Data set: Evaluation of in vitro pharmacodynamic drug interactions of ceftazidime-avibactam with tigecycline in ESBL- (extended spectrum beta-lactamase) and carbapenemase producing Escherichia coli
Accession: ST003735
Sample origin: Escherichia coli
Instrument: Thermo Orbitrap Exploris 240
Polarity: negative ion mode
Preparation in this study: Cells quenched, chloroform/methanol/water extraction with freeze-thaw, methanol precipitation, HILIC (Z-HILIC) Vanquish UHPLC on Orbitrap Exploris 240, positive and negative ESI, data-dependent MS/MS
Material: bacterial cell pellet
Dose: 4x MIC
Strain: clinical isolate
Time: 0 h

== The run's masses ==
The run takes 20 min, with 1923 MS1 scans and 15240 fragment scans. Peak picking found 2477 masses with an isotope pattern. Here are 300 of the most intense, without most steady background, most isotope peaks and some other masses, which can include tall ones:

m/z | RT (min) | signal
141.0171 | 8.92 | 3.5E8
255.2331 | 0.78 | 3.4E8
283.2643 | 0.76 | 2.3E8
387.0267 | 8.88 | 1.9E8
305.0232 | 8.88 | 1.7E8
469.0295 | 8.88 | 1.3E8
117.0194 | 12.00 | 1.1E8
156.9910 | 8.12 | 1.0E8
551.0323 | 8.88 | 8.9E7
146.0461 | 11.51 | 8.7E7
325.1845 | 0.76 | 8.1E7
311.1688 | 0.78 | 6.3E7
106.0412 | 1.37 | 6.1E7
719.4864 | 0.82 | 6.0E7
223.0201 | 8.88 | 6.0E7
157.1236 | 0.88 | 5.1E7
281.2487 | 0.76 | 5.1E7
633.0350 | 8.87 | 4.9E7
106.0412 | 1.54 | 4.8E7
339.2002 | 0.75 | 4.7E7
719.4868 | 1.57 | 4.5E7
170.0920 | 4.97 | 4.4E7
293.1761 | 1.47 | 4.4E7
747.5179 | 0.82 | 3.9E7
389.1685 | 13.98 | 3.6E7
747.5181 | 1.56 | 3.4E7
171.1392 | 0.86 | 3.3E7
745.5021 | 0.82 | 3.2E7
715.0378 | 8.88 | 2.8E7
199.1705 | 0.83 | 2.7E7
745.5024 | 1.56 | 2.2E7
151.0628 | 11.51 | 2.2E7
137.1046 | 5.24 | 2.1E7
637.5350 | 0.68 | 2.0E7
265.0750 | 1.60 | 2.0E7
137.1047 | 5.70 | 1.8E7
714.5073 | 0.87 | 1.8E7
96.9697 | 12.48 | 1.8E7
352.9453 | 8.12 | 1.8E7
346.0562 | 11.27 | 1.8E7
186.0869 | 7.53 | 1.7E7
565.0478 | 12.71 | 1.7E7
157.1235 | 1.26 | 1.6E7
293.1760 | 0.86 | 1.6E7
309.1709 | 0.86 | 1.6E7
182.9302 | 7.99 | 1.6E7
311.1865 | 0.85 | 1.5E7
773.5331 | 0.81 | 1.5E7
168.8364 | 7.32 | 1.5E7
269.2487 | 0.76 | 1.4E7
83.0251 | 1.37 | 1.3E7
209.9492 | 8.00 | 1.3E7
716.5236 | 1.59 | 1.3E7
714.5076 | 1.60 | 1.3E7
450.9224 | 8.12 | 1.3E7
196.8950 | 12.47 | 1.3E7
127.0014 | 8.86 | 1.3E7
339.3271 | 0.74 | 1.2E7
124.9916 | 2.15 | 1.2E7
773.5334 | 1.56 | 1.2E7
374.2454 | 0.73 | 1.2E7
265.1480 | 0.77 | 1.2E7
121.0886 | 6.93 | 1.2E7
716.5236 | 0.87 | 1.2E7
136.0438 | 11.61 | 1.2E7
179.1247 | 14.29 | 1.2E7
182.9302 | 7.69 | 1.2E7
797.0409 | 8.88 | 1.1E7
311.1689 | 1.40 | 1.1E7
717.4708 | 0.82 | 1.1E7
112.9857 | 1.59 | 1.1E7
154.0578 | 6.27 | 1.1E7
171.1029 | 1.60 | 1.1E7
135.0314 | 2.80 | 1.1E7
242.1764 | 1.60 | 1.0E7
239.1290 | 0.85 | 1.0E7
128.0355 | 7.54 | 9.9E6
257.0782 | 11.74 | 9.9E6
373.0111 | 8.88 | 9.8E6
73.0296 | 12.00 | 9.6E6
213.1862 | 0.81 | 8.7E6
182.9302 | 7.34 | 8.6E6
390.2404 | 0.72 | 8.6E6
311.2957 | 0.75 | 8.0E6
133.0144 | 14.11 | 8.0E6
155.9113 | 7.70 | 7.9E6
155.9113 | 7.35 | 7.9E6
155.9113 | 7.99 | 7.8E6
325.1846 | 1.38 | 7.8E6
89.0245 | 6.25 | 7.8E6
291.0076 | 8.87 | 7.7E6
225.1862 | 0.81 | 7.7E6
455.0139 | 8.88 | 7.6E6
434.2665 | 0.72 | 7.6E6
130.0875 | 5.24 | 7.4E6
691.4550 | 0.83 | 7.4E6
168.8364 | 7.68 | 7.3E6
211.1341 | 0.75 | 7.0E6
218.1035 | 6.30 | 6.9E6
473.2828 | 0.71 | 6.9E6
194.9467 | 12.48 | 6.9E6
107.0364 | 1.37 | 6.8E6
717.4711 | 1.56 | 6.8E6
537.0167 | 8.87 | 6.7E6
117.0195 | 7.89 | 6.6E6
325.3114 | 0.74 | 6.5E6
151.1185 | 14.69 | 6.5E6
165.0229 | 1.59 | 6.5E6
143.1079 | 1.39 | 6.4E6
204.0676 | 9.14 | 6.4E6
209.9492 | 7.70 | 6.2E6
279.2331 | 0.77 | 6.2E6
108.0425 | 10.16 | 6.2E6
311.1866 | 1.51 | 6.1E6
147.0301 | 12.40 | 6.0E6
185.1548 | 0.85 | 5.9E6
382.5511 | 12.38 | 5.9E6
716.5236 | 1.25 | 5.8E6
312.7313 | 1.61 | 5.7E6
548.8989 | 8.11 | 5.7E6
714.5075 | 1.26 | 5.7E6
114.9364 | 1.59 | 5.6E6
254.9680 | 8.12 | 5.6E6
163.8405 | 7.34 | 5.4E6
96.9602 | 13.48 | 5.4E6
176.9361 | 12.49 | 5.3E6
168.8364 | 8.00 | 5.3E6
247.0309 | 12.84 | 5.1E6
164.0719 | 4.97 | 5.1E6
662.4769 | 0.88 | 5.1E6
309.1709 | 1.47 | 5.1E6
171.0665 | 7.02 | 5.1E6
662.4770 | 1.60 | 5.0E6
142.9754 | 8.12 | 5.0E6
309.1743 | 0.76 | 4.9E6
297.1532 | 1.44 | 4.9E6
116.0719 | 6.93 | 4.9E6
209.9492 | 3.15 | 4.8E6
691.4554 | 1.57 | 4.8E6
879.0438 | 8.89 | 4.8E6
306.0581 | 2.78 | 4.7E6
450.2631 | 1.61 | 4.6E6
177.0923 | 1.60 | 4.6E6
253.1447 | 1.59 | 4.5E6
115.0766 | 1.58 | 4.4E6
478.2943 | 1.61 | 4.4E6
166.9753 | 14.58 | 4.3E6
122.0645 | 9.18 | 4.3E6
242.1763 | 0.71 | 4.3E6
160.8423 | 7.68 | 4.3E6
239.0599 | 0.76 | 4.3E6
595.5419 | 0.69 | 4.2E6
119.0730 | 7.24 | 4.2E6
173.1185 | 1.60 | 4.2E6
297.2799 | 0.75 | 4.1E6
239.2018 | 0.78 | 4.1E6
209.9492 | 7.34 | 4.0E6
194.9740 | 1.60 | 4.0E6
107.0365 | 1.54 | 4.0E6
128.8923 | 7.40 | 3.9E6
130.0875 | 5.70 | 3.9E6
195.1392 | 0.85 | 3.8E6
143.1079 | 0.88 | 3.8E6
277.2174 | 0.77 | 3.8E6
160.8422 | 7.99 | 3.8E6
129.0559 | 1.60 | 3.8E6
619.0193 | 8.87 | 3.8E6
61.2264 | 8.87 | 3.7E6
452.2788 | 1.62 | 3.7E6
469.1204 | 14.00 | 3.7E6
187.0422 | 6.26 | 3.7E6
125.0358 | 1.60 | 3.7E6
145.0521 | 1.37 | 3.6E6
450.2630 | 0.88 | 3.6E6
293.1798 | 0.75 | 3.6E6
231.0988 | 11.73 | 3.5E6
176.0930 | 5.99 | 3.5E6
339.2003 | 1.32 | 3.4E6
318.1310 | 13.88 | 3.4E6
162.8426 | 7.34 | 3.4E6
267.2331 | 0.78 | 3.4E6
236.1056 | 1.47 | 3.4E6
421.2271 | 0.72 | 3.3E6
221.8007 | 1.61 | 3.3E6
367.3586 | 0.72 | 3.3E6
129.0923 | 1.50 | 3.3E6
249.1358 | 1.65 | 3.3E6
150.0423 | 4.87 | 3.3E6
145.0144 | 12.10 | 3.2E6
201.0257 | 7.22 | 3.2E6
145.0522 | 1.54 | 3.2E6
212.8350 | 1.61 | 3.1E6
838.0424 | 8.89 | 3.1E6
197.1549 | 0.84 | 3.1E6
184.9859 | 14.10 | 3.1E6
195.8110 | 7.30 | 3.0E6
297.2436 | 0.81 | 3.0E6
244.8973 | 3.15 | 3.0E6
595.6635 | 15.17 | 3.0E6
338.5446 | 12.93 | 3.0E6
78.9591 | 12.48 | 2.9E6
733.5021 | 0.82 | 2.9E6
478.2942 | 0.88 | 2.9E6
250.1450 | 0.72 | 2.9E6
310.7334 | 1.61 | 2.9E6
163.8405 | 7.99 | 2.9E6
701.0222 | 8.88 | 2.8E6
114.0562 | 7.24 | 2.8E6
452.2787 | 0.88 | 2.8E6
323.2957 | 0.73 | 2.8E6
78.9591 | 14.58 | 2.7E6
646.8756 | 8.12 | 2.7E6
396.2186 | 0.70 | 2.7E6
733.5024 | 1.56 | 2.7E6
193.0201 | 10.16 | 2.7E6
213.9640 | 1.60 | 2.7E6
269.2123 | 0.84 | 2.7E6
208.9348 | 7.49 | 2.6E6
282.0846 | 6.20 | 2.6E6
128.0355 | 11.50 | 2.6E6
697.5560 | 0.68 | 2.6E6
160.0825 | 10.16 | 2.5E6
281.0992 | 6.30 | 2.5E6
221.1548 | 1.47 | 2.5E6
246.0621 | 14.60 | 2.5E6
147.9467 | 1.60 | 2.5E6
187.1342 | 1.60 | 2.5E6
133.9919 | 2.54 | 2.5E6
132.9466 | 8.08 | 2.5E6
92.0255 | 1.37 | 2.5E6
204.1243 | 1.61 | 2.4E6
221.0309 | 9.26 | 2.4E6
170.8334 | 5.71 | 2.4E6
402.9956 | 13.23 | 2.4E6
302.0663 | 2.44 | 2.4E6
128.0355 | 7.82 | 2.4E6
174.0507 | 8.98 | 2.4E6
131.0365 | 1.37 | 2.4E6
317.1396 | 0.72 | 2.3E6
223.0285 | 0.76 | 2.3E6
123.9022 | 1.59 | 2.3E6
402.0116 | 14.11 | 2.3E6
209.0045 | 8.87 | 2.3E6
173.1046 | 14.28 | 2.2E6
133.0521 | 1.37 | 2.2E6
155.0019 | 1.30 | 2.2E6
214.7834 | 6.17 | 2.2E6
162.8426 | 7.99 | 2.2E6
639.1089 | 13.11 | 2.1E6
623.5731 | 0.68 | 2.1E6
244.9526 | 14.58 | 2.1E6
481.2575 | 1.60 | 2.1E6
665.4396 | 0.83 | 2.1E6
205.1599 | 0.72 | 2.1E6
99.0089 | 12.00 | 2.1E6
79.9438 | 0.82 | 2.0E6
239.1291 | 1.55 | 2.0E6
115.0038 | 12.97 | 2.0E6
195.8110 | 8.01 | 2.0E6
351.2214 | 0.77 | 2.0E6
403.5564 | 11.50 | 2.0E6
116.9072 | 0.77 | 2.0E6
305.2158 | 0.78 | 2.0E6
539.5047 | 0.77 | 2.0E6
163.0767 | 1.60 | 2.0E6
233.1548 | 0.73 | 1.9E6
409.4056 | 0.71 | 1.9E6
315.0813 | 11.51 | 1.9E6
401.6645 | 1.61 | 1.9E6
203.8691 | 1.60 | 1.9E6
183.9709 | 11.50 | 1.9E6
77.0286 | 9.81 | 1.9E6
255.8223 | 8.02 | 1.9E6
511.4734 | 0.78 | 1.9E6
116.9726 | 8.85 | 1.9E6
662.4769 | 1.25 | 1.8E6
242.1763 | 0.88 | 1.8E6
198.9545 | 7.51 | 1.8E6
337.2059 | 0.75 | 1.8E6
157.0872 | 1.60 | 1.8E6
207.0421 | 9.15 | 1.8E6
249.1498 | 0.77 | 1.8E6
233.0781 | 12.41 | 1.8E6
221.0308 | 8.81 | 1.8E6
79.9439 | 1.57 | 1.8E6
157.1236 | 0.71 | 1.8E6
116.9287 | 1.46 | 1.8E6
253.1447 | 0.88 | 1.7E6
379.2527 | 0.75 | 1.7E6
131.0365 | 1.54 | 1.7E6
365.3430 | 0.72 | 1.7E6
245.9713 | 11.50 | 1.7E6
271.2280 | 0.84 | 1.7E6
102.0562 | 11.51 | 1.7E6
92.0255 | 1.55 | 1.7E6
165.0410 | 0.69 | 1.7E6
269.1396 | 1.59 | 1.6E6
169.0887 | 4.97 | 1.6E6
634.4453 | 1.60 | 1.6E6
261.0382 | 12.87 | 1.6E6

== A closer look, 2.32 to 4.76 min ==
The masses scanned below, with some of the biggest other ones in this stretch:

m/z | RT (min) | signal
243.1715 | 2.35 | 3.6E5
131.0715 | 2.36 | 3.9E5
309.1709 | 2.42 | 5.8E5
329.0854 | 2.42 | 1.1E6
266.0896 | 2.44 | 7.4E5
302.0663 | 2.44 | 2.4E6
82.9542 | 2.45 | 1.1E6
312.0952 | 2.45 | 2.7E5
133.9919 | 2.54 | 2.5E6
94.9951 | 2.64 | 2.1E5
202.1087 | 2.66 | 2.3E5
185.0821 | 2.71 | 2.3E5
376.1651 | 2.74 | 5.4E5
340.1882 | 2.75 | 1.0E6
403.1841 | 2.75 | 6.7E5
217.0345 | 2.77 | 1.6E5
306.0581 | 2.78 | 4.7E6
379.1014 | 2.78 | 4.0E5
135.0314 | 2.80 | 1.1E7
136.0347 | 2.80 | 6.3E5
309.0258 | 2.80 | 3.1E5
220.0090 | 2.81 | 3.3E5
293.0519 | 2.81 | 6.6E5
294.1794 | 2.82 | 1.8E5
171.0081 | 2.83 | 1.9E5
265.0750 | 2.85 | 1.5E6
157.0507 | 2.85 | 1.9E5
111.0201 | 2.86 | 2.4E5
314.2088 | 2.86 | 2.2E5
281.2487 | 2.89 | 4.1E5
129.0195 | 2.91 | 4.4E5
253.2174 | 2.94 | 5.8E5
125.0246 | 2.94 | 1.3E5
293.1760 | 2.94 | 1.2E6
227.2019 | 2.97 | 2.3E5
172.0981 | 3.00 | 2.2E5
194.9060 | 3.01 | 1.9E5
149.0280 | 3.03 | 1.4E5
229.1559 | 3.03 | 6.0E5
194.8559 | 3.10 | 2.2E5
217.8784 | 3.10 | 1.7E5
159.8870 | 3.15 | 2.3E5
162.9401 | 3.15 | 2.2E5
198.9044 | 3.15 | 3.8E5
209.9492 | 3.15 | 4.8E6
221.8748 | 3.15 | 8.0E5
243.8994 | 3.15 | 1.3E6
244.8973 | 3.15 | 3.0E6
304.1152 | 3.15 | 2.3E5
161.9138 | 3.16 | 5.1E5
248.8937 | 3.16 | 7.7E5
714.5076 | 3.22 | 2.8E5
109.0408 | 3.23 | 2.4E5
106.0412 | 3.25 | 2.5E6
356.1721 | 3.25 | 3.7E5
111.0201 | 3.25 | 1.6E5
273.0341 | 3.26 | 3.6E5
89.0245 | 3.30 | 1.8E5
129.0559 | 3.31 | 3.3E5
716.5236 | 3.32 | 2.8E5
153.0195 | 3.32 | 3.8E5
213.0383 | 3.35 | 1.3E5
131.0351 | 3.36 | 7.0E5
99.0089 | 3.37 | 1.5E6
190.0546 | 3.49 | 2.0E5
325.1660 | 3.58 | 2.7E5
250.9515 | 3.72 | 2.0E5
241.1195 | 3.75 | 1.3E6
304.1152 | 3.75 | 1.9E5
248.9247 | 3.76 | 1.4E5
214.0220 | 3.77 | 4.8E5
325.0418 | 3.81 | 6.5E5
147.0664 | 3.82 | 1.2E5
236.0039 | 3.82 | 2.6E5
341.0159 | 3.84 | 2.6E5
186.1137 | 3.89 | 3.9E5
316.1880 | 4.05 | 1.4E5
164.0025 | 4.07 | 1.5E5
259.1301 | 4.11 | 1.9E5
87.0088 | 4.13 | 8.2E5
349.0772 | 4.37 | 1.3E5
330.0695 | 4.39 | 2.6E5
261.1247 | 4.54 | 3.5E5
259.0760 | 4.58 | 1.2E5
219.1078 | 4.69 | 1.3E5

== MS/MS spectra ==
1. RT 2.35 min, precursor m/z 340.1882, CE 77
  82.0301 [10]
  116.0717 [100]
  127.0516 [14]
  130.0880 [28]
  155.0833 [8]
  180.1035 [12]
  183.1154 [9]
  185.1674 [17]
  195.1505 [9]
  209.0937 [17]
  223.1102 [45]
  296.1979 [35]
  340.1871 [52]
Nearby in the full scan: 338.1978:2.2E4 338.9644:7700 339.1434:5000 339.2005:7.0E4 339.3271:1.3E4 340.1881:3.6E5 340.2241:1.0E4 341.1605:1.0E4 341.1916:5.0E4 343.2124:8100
Ion formula C16H26N3O5-; adduct and structure open. (p = 0.99).
Peak assignments:
  m/z 340.1871 C16H26N3O5- (precursor)
  m/z 296.1979 C15H26N3O3- loss of CO2
  m/z 209.0937 C10H13N2O3- loss of C6H13NO2
  m/z 195.1505 C11H19N2O- loss of C5H7NO4
  m/z 180.1035 C10H14NO2- loss of C6H12N2O3
  m/z 155.0833 C7H11N2O2- loss of C9H15NO3
  m/z 130.0880 C6H12NO2-
  m/z 127.0516 C5H7N2O2-
  m/z 116.0717 C5H10NO2-
  m/z 82.0301 C4H4NO-

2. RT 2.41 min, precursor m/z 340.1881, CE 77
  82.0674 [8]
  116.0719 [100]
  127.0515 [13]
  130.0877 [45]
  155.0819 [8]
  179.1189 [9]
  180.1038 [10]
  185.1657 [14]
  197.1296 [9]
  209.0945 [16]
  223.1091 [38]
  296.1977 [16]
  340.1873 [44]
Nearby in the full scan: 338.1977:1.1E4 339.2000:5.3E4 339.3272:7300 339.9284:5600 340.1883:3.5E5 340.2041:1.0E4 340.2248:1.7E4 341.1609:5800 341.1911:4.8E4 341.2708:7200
Ion formula C16H26N3O5-; adduct and structure open. (p = 0.99).
Peak assignments:
  m/z 340.1873 C16H26N3O5- (precursor)
  m/z 296.1977 C15H26N3O3- loss of CO2
  m/z 223.1091 C11H15N2O3- loss of C5H11NO2
  m/z 197.1296 C10H17N2O2- loss of C6H9NO3
  m/z 185.1657 C10H21N2O- loss of C6H5NO4
  m/z 180.1038 C10H14NO2- loss of C6H12N2O3
  m/z 179.1189 C10H15N2O- loss of C6H11NO4
  m/z 155.0819 C7H11N2O2- loss of C9H15NO3
  m/z 130.0877 C6H12NO2-
  m/z 127.0515 C5H7N2O2-
  m/z 116.0719 C5H10NO2-

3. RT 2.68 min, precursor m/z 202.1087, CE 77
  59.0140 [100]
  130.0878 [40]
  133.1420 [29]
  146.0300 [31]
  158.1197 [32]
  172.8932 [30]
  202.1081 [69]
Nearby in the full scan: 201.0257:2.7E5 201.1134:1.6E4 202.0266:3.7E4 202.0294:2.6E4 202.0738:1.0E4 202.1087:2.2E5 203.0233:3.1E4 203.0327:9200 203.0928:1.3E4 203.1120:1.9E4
Ion formula C9H16NO4-; adduct and structure open. (p = 0.96).
Peak assignments:
  m/z 202.1081 C9H16NO4- (precursor)
  m/z 158.1197 C8H16NO2- loss of CO2
  m/z 130.0878 C6H12NO2- loss of C3H4O2
  m/z 59.0140 C2H3O2- loss of C7H13NO2

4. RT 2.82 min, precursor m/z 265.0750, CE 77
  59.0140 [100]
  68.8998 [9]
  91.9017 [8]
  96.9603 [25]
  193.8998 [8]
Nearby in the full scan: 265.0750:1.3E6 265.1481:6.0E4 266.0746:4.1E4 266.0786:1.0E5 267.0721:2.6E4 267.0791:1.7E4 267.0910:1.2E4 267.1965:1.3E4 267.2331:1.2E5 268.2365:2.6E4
Likely formula C10H18O6S ([M-H]-, ion C10H17O6S-). A better scan would help confirm this. (p = 0.73).
Peak assignments:
  m/z 96.9603 HO4S- loss of C10H16O2
  m/z 59.0140 C2H3O2-

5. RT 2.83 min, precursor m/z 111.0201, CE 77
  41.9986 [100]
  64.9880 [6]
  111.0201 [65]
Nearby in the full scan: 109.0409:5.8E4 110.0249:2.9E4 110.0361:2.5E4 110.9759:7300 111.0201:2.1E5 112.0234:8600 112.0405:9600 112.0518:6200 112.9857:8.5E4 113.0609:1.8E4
Ion formula C4H3N2O2-; adduct and structure open. A better scan would help confirm this. (p = 0.98).
Peak assignments:
  m/z 111.0201 C4H3N2O2- (precursor)
  m/z 41.9986 CNO- loss of C3H3NO

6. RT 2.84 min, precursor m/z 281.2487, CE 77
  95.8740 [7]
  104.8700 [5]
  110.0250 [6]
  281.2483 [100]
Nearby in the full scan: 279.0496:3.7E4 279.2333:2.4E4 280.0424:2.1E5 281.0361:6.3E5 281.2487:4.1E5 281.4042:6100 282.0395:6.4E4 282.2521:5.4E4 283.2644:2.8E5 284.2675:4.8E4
Ion formula C18H33O2-; adduct and structure open. May be an in-source fragment. The spectrum may be mixed.

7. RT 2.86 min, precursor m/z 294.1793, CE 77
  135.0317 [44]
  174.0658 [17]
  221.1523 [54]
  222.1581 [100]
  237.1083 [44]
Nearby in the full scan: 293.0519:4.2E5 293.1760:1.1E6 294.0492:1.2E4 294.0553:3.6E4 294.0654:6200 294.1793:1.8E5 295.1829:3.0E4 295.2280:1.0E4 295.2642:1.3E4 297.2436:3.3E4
Ion formula C17H25O4-; adduct and structure open. What was isolated is the M+1 isotope of that ion.

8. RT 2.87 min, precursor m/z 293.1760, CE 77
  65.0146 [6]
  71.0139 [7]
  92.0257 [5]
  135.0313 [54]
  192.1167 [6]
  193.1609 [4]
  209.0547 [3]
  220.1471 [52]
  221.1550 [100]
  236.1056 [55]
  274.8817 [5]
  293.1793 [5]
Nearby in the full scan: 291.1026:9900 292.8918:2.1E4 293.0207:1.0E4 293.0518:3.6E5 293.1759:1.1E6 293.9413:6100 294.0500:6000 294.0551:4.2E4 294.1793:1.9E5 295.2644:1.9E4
[M-H]- of C17H26O4; best candidate, uncertain: CC(C)(C)C1=CC(O)(CCC(=O)O)C=C(C(C)(C)C)C1=O. (p = 0.54). Class: Prenol lipids.
Peak assignments:
  m/z 293.1793 C17H25O4- (precursor)
  m/z 236.1056 C13H16O4-•
  m/z 221.1550 C14H21O2- loss of C3H4O2
  m/z 220.1471 C14H20O2-•
  m/z 193.1609 C13H21O- loss of C4H4O3
  m/z 71.0139 C3H3O2-
Structure candidates for C17H26O4 [M-H]-, most likely first:
  CC(C)(C)C1=CC(O)(CCC(=O)O)C=C(C(C)(C)C)C1=O 0.54
  2-(3,5-ditert-butyl-4-hydroxyphenoxy)propanoic acid, CC(Oc1cc(C(C)(C)C)c(O)c(C(C)(C)C)c1)C(=O)O 0.14
  none of these 0.32

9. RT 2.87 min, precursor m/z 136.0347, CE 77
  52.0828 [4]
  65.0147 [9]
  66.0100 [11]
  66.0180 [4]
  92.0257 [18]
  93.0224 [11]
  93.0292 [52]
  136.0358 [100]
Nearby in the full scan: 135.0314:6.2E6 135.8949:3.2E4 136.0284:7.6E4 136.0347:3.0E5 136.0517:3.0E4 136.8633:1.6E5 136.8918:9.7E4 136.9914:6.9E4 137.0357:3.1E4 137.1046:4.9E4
Ion formula C5H3N4O-; adduct and structure open. What was isolated is the M+1 isotope of that ion.

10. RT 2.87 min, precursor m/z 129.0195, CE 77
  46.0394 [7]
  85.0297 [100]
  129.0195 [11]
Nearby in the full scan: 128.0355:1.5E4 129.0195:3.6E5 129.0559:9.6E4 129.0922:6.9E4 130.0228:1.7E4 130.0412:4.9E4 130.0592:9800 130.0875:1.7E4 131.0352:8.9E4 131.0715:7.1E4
Likely formula C5H6O4 ([M-H]-, ion C5H5O4-). A better scan would help confirm this. (p = 0.93).
Peak assignments:
  m/z 129.0195 C5H5O4- (precursor)
  m/z 85.0297 C4H5O2- loss of CO2
Structure candidates for C5H6O4 [M-H]-, most likely first:
  Itaconic acid, C=C(CC(=O)O)C(=O)O 0.26
  2-(4-oxooxetan-2-yl)acetic acid, O=C(O)CC1CC(=O)O1 0.03
  O=C1CCC(C(=O)O)O1 0.03
  none of these 0.68

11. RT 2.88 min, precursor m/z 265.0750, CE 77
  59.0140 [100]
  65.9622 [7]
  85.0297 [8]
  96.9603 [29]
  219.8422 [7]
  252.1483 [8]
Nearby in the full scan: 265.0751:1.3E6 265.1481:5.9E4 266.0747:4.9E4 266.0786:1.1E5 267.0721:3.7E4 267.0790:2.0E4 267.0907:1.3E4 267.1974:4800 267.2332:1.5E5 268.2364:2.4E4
Ion formula C10H17O6S-; adduct and structure open. A better scan would help confirm this. (p = 0.92).
Peak assignments:
  m/z 96.9603 HO4S- loss of C10H16O2
  m/z 85.0297 C4H5O2- loss of C6H12O4S
  m/z 59.0140 C2H3O2-

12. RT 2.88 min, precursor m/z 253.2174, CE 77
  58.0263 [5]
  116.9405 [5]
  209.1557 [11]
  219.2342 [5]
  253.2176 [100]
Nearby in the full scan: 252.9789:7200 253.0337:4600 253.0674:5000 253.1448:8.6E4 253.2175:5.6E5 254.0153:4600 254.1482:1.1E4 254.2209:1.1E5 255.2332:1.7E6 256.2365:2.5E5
Ion formula C16H29O2-; adduct and structure open. May be an in-source fragment.

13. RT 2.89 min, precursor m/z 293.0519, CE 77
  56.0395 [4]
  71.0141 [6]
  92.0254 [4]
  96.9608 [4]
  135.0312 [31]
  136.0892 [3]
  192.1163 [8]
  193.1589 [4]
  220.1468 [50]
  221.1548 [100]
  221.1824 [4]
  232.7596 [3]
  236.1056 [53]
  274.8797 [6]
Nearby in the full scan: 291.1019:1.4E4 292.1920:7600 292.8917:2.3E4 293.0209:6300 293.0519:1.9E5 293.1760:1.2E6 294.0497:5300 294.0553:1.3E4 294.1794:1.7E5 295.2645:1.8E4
Unassigned. The spectrum may be mixed.

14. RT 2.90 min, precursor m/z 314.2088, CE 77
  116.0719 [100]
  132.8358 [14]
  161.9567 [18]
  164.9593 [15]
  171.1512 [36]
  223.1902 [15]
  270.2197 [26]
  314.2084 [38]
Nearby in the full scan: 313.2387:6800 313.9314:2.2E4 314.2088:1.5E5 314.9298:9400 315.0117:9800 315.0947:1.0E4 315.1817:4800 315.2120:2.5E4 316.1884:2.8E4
[M-H]- of C15H29N3O4; a weak lead is CC(C)C(N)C(=O)NC(C(=O)NC(C(=O)O)C(C)C)C(C)C or something close to it. (p = 0.68). Class: Polypeptides.
Peak assignments:
  m/z 314.2084 C15H28N3O4- (precursor)
  m/z 270.2197 C14H28N3O2- loss of CO2
  m/z 171.1512 C9H19N2O- loss of C6H9NO3
  m/z 116.0719 C5H10NO2- loss of C10H18N2O2

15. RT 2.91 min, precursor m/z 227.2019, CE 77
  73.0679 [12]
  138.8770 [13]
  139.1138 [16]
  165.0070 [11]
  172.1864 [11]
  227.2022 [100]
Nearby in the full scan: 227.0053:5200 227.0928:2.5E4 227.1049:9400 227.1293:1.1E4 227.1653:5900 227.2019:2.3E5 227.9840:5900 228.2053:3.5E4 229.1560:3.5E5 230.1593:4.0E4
Likely formula C14H28O2 ([M-H]-, ion C14H27O2-).

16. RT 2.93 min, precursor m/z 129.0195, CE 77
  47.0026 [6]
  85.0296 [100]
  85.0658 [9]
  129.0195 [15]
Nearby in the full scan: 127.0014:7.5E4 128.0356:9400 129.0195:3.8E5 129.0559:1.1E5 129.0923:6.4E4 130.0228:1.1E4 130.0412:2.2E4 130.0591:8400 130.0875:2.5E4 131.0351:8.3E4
Likely formula C5H6O4 ([M-H]-, ion C5H5O4-). (p = 0.89).
Peak assignments:
  m/z 129.0195 C5H5O4- (precursor)
  m/z 85.0296 C4H5O2- loss of CO2

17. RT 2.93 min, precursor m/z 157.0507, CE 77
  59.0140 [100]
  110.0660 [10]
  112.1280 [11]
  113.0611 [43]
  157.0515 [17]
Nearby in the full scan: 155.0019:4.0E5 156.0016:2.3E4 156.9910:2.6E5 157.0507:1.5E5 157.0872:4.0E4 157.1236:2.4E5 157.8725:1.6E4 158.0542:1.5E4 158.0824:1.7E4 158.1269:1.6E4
Likely formula C7H10O4 ([M-H]-, ion C7H9O4-). (p = 0.89) The spectrum may be mixed.
Peak assignments:
  m/z 157.0515 C7H9O4- (precursor)
  m/z 113.0611 C6H9O2- loss of CO2
  m/z 59.0140 C2H3O2- loss of C5H6O2
Structure candidates for C7H10O4 [M-H]-, most likely first:
  hept-2-enedioic acid, O=C(O)C=CCCCC(=O)O 0.28
  4-acetyloxy-2-methylbut-3-enoic acid, CC(=O)OC=CC(C)C(=O)O 0.06
  2-[(2R)-2-methyl-5-oxooxolan-2-yl]acetic acid, CC1(CC(=O)O)CCC(=O)O1 0.05
  2,3-dimethyl-5-oxooxolane-2-carboxylic acid, CC1CC(=O)OC1(C)C(=O)O 0.05
  none of these 0.56

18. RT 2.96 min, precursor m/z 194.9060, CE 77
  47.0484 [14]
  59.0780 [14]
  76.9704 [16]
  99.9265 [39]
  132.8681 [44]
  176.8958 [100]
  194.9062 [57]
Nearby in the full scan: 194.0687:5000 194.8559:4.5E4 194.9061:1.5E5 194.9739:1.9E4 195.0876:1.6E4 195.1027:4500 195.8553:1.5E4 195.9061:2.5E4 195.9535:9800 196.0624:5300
Reads as inorganic or metal-containing ion. A better scan would help confirm this. (p = 0.78)

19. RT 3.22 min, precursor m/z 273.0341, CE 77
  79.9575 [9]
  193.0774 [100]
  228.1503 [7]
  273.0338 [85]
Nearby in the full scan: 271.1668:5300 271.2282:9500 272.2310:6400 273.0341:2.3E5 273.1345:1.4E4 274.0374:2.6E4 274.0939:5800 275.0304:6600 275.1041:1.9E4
[M-H]- of C13H10N2O3S, probably Ensulizole, O=S(=O)(O)c1ccc2nc(-c3ccccc3)[nH]c2c1. (p = 0.90). Class: Benzimidazoles.
Peak assignments:
  m/z 273.0338 C13H9N2O3S- (precursor)
  m/z 193.0774 C13H9N2- from *c1ccc2nc(-c3ccccc3)[nH]c2c1
Structure candidates for C13H10N2O3S [M-H]-, most likely first:
  Ensulizole, O=S(=O)(O)c1ccc2nc(-c3ccccc3)[nH]c2c1 0.90
  none of these 0.10

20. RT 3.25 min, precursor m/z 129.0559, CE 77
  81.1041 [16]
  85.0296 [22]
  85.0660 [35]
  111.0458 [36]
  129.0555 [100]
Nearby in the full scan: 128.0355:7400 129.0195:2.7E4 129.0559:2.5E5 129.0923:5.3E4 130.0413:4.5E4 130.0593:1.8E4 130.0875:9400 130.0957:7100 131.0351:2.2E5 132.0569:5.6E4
Likely formula C6H10O3 ([M-H]-, ion C6H9O3-). (p = 0.90).
Peak assignments:
  m/z 129.0555 C6H9O3- (precursor)
  m/z 111.0458 C6H7O2- loss of H2O
  m/z 85.0660 C5H9O- loss of CO2
  m/z 85.0296 C4H5O2- loss of C2H4O
Structure candidates for C6H10O3 [M-H]-, most likely first:
  3-hydroxy-1-methylcyclobutane-1-carboxylic acid, CC1(C(=O)O)CC(O)C1 0.28
  2-(2,3-dimethyloxiran-2-yl)acetic acid, CC1OC1(C)CC(=O)O (in silico) 0.03
  none of these 0.69

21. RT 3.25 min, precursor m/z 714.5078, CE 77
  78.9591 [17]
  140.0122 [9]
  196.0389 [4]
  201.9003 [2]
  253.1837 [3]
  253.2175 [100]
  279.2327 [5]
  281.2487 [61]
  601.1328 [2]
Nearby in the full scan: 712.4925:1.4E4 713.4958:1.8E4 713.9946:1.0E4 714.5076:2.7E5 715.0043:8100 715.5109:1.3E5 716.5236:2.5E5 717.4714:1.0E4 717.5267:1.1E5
[M-H]- of PE 16:1_18:1, C39H74NO8P (rule-based lipid annotation).
Peak assignments:
  m/z 281.2487 C18H33O2-
  m/z 279.2327 C18H31O2-
  m/z 253.2175 C16H29O2-
  m/z 140.0122 C2H7NO4P-
  m/z 78.9591 O3P-

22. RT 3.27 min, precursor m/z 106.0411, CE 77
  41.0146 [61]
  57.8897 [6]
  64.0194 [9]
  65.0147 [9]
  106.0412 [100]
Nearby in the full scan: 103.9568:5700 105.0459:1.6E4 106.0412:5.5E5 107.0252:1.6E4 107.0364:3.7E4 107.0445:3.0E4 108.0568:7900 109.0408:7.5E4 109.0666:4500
Likely formula C5H5N3 ([M-H]-, ion C5H4N3-). (p = 0.90).
Peak assignments:
  m/z 106.0412 C5H4N3- (precursor)
  m/z 65.0147 C3HN2- loss of C2H3N
  m/z 64.0194 C4H2N- loss of CH2N2
Structure candidates for C5H5N3 [M-H]-, most likely first:
  5-ethynyl-1H-imidazol-2-amine, C#Cc1cnc(N)[nH]1 0.11
  CC(CC#N)=NC#N (in silico) 0.04
  none of these 0.85

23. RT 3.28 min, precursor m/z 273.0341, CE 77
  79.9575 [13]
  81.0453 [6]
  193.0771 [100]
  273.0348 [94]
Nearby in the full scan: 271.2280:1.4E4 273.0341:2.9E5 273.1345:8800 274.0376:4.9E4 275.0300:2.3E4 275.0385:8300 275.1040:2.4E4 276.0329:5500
C13H10N2O3S, seen as [M-H]-; assigned to Ensulizole, O=S(=O)(O)c1ccc2nc(-c3ccccc3)[nH]c2c1. (p = 0.95). Class: Benzimidazoles.
Peak assignments:
  m/z 273.0348 C13H9N2O3S- (precursor)
  m/z 193.0771 C13H9N2- from *c1ccc2nc(-c3ccccc3)[nH]c2c1
Structure candidates for C13H10N2O3S [M-H]-, most likely first:
  Ensulizole, O=S(=O)(O)c1ccc2nc(-c3ccccc3)[nH]c2c1 0.95
  none of these 0.05

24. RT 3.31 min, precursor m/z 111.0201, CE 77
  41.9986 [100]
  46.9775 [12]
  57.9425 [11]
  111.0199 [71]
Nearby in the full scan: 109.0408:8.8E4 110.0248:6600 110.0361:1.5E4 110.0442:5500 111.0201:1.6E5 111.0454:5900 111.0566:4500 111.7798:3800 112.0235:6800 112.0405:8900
Ion formula C4H3N2O2-; adduct and structure open. (p = 1.00).
Peak assignments:
  m/z 111.0199 C4H3N2O2- (precursor)
  m/z 41.9986 CNO- loss of C3H3NO

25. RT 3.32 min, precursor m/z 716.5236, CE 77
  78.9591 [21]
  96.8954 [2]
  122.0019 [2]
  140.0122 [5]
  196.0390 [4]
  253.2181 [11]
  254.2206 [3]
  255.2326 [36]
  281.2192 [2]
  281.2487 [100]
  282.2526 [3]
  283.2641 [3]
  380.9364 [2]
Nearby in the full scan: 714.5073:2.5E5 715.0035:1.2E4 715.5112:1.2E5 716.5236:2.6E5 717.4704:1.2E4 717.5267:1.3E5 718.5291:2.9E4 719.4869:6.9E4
Fragments are those of a phosphatidylethanolamine. Mass fits PE 16:0_18:1, C39H76NO8P, as [M-H]-.
Peak assignments:
  m/z 281.2487 C18H33O2-
  m/z 255.2326 C16H31O2-
  m/z 253.2181 C16H29O2-
  m/z 140.0122 C2H7NO4P-
  m/z 78.9591 O3P-

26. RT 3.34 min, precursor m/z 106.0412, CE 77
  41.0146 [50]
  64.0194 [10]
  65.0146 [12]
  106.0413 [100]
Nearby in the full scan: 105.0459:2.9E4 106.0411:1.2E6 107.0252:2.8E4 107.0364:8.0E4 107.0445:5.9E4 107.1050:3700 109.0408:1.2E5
Likely formula C5H5N3 ([M-H]-, ion C5H4N3-). (p = 0.90).
Peak assignments:
  m/z 106.0413 C5H4N3- (precursor)
  m/z 65.0146 C3HN2- loss of C2H3N
  m/z 64.0194 C4H2N- loss of CH2N2
Structure candidates for C5H5N3 [M-H]-, most likely first:
  5-ethynyl-1H-imidazol-2-amine, C#Cc1cnc(N)[nH]1 0.11
  CC(CC#N)=NC#N (in silico) 0.04
  none of these 0.85

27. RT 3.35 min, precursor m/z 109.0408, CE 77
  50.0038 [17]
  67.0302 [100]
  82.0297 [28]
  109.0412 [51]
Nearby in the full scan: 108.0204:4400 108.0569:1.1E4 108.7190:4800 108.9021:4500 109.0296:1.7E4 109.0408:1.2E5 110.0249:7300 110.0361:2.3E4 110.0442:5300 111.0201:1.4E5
Likely formula C5H6N2O ([M-H]-, ion C5H5N2O-). (p = 0.99).
Peak assignments:
  m/z 109.0412 C5H5N2O- (precursor)
  m/z 82.0297 C4H4NO- loss of HCN
  m/z 67.0302 C3H3N2- loss of C2H2O
  m/z 50.0038 C3N- loss of C2H5NO
Structure candidates for C5H6N2O [M-H]-, most likely first:
  N-[(Z)-2-cyanoethenyl]acetamide, CC(=O)NC=CC#N 0.36
  N-(1-cyanoethenyl)acetamide, C=C(C#N)NC(C)=O 0.12
  1-Acetylimidazole, CC(=O)n1ccnc1 0.04
  none of these 0.48

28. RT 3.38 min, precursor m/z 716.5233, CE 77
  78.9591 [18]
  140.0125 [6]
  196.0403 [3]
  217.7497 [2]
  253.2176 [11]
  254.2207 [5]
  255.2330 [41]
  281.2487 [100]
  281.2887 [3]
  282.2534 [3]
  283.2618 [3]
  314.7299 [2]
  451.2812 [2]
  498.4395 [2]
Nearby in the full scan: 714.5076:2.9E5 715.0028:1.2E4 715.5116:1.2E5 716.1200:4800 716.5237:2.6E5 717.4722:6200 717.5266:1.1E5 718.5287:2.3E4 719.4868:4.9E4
Fragments are those of a phosphatidylethanolamine. Mass fits PE 16:0_18:1, C39H76NO8P, as [M-H]-. Double-bond positions are not determined.
Peak assignments:
  m/z 281.2487 C18H33O2-
  m/z 255.2330 C16H31O2-
  m/z 253.2176 C16H29O2-
  m/z 140.0125 C2H7NO4P-
  m/z 78.9591 O3P-

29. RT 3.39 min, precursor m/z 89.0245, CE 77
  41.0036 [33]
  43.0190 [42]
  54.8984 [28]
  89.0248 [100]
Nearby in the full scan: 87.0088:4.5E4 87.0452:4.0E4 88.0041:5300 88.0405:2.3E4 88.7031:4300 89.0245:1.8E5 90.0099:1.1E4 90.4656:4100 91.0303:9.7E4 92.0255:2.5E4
Ion formula C3H5O3-; adduct and structure open. (p = 1.00).
Peak assignments:
  m/z 89.0248 C3H5O3- (precursor)
  m/z 43.0190 C2H3O- loss of CH2O2
  m/z 41.0036 C2HO- loss of CH4O2

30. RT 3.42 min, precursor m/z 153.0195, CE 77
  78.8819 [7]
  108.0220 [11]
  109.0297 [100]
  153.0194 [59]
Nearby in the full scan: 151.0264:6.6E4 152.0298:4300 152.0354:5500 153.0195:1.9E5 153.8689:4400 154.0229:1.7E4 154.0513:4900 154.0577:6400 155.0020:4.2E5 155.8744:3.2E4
Likely formula C7H6O4 ([M-H]-, ion C7H5O4-). (p = 0.98).
Peak assignments:
  m/z 153.0194 C7H5O4- (precursor)
  m/z 109.0297 C6H5O2- loss of CO2
  m/z 108.0220 C6H4O2-•
Structure candidates for C7H6O4 [M-H]-, most likely first:
  2,5-dihydroxybenzoic acid, O=C(O)c1cc(O)ccc1O 0.41
  2,4-Dihydroxybenzoic acid, O=C(O)c1ccc(O)cc1O 0.11
  none of these 0.48

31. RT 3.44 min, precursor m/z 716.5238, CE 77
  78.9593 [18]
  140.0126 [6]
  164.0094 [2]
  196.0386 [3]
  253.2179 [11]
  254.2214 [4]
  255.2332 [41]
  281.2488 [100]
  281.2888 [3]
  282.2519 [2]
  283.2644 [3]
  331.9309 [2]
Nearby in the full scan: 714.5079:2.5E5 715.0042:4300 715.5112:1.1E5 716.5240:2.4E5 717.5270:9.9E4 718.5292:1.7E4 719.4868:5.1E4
Fragments are those of a phosphatidylethanolamine. Mass fits PE 16:0_18:1, C39H76NO8P, as [M-H]-.
Peak assignments:
  m/z 281.2488 C18H33O2-
  m/z 255.2332 C16H31O2-
  m/z 253.2179 C16H29O2-
  m/z 140.0126 C2H7NO4P-
  m/z 78.9593 O3P-

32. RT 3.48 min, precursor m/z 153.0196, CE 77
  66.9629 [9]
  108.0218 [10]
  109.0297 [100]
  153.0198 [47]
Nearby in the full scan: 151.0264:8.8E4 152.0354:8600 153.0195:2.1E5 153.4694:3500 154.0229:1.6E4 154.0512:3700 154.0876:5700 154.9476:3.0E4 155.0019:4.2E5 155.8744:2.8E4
Likely formula C7H6O4 ([M-H]-, ion C7H5O4-). (p = 0.98).
Peak assignments:
  m/z 153.0198 C7H5O4- (precursor)
  m/z 109.0297 C6H5O2- loss of CO2
  m/z 108.0218 C6H4O2-•
Structure candidates for C7H6O4 [M-H]-, most likely first:
  2,5-dihydroxybenzoic acid, O=C(O)c1cc(O)ccc1O 0.41
  2,4-Dihydroxybenzoic acid, O=C(O)c1ccc(O)cc1O 0.09
  none of these 0.50

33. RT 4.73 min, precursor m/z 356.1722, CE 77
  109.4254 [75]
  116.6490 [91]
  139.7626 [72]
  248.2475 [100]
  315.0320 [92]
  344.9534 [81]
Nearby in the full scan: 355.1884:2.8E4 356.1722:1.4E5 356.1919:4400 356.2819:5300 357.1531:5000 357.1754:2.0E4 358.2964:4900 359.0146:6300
Ion formula probably C17H26NO7-. A better scan would help confirm this. Some main peaks are unassigned, so the spectrum may be mixed.

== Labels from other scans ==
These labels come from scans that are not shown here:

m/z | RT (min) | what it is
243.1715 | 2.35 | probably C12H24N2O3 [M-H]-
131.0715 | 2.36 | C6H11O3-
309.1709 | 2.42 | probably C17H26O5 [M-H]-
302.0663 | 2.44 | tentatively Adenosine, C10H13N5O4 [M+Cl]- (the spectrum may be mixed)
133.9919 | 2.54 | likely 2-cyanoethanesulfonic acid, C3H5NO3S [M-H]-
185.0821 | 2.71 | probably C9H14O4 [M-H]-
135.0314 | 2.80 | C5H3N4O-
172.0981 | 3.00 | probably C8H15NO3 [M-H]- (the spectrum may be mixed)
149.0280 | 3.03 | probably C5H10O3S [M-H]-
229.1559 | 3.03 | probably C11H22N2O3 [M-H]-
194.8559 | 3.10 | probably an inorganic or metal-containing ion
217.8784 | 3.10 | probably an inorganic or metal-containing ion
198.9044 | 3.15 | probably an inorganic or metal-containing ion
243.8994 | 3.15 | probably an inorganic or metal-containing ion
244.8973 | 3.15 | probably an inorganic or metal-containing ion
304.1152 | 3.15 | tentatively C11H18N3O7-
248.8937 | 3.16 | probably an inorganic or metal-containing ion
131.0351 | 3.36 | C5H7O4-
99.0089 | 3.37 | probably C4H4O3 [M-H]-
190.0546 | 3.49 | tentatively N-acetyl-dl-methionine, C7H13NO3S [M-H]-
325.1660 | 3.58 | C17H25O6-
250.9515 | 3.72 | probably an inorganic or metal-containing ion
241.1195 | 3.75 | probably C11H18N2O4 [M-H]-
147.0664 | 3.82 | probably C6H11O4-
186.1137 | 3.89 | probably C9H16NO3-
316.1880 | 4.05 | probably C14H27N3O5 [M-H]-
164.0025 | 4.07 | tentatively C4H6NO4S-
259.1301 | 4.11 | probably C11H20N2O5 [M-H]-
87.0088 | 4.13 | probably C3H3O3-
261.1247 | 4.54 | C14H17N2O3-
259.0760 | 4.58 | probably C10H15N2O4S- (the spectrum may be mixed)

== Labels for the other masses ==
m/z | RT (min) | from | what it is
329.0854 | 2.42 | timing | probably [M+NO3]- of the molecule that gives 302.0663 (tentatively Adenosine)
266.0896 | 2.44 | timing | probably [M-H]- of the molecule that gives 302.0663 (tentatively Adenosine)
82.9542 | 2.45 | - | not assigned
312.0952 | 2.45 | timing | probably [M+HCOO]- of the molecule that gives 302.0663 (tentatively Adenosine)
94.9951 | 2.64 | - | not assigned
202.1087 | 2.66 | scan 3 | C9H16NO4-
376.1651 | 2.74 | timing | probably [M+Cl]- of the molecule that gives 340.1882 (C16H27N3O5)
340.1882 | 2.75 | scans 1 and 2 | C16H26N3O5-, which with 376.1651 and 403.1841 fits [M-H]- of C16H27N3O5
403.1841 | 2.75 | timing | probably [M+NO3]- of the molecule that gives 340.1882 (C16H27N3O5)
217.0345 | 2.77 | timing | probably [M-H+CH3COONa]- of the molecule that gives 135.0314 (C5H4N4O)
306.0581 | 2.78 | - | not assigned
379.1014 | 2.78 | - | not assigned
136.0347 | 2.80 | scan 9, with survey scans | probably an isotope peak of 135.0314
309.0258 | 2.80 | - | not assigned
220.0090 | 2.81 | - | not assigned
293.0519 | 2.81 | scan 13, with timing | probably [2M+Na-2H]- of the molecule that gives 135.0314 (C5H4N4O)
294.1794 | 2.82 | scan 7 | perhaps an isotope peak of C17H25O4-
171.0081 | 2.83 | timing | probably [M+Cl]- of the molecule that gives 135.0314 (C5H4N4O)
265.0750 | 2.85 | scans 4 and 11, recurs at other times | probably C10H18O6S [M-H]- (perhaps background, or a peak's tail)
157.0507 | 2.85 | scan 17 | probably C7H10O4 [M-H]- (the spectrum may be mixed)
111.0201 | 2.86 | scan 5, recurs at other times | probably C4H3N2O2- (perhaps background, or a peak's tail)
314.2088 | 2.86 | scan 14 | tentatively CC(C)C(N)C(=O)NC(C(=O)NC(C(=O)O)C(C)C)C(C)C or an isomer, C15H29N3O4 [M-H]-
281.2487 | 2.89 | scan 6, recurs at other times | probably C18H33O2- (the spectrum may be mixed) (perhaps background, or a peak's tail)
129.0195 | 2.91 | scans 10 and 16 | probably C5H6O4 [M-H]-
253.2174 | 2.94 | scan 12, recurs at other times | probably C16H29O2- (perhaps background, or a peak's tail)
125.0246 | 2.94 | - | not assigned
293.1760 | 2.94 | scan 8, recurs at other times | tentatively CC(C)(C)C1=CC(O)(CCC(=O)O)C=C(C(C)(C)C)C1=O, C17H26O4 [M-H]-, usually a lab contaminant (perhaps background, or a peak's tail)
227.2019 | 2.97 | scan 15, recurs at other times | probably C14H28O2 [M-H]- (perhaps background, or a peak's tail)
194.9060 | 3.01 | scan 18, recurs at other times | probably an inorganic or metal-containing ion (perhaps background, or a peak's tail)
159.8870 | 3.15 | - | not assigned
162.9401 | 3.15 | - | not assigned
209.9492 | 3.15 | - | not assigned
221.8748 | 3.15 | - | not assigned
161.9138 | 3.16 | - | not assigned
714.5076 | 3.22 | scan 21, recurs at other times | PE 16:1_18:1, C39H74NO8P [M-H]- (perhaps background, or a peak's tail)
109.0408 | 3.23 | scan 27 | probably C5H6N2O [M-H]-
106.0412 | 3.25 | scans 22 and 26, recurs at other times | probably C5H5N3 [M-H]- (perhaps background, or a peak's tail)
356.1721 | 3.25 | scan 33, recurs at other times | tentatively C17H26NO7- (the spectrum may be mixed) (perhaps background, or a peak's tail)
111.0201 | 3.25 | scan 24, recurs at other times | C4H3N2O2- (perhaps background, or a peak's tail)
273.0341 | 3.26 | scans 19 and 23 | likely Ensulizole, C13H10N2O3S [M-H]-, usually a lab contaminant
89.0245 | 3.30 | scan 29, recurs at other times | C3H5O3- (perhaps background, or a peak's tail)
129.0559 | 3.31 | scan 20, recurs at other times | probably C6H10O3 [M-H]- (perhaps background, or a peak's tail)
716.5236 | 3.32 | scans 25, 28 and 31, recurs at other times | PE 16:0_18:1, C39H76NO8P [M-H]- (perhaps background, or a peak's tail)
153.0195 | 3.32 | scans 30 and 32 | probably C7H6O4 [M-H]-
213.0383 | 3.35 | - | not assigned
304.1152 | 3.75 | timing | probably [M+NO3]- of the molecule that gives 241.1195 (C11H18N2O4)
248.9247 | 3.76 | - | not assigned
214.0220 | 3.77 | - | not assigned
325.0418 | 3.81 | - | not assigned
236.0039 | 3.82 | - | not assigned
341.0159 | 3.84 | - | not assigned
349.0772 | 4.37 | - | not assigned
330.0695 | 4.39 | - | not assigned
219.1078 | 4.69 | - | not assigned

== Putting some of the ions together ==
- At 2.44 min, 4 masses probably come from one molecule, tentatively Adenosine (C10H13N5O4): 302.0663 [M+Cl]-, 266.0896 [M-H]-, 312.0952 [M+HCOO]- and 329.0854 [M+NO3]-.
- At 2.75 min, 3 masses probably come from one molecule, C16H27N3O5: 340.1882 [M-H]-, 376.1651 [M+Cl]- and 403.1841 [M+NO3]-.
- At 2.80 min, 4 masses probably come from one molecule, C5H4N4O: 135.0314 [M-H]-, 171.0081 [M+Cl]-, 217.0345 [M-H+CH3COONa]- and 293.0519 [2M+Na-2H]-.
- At 3.75 min, 2 masses probably come from one molecule, C11H18N2O4: 241.1195 [M-H]- and 304.1152 [M+NO3]-.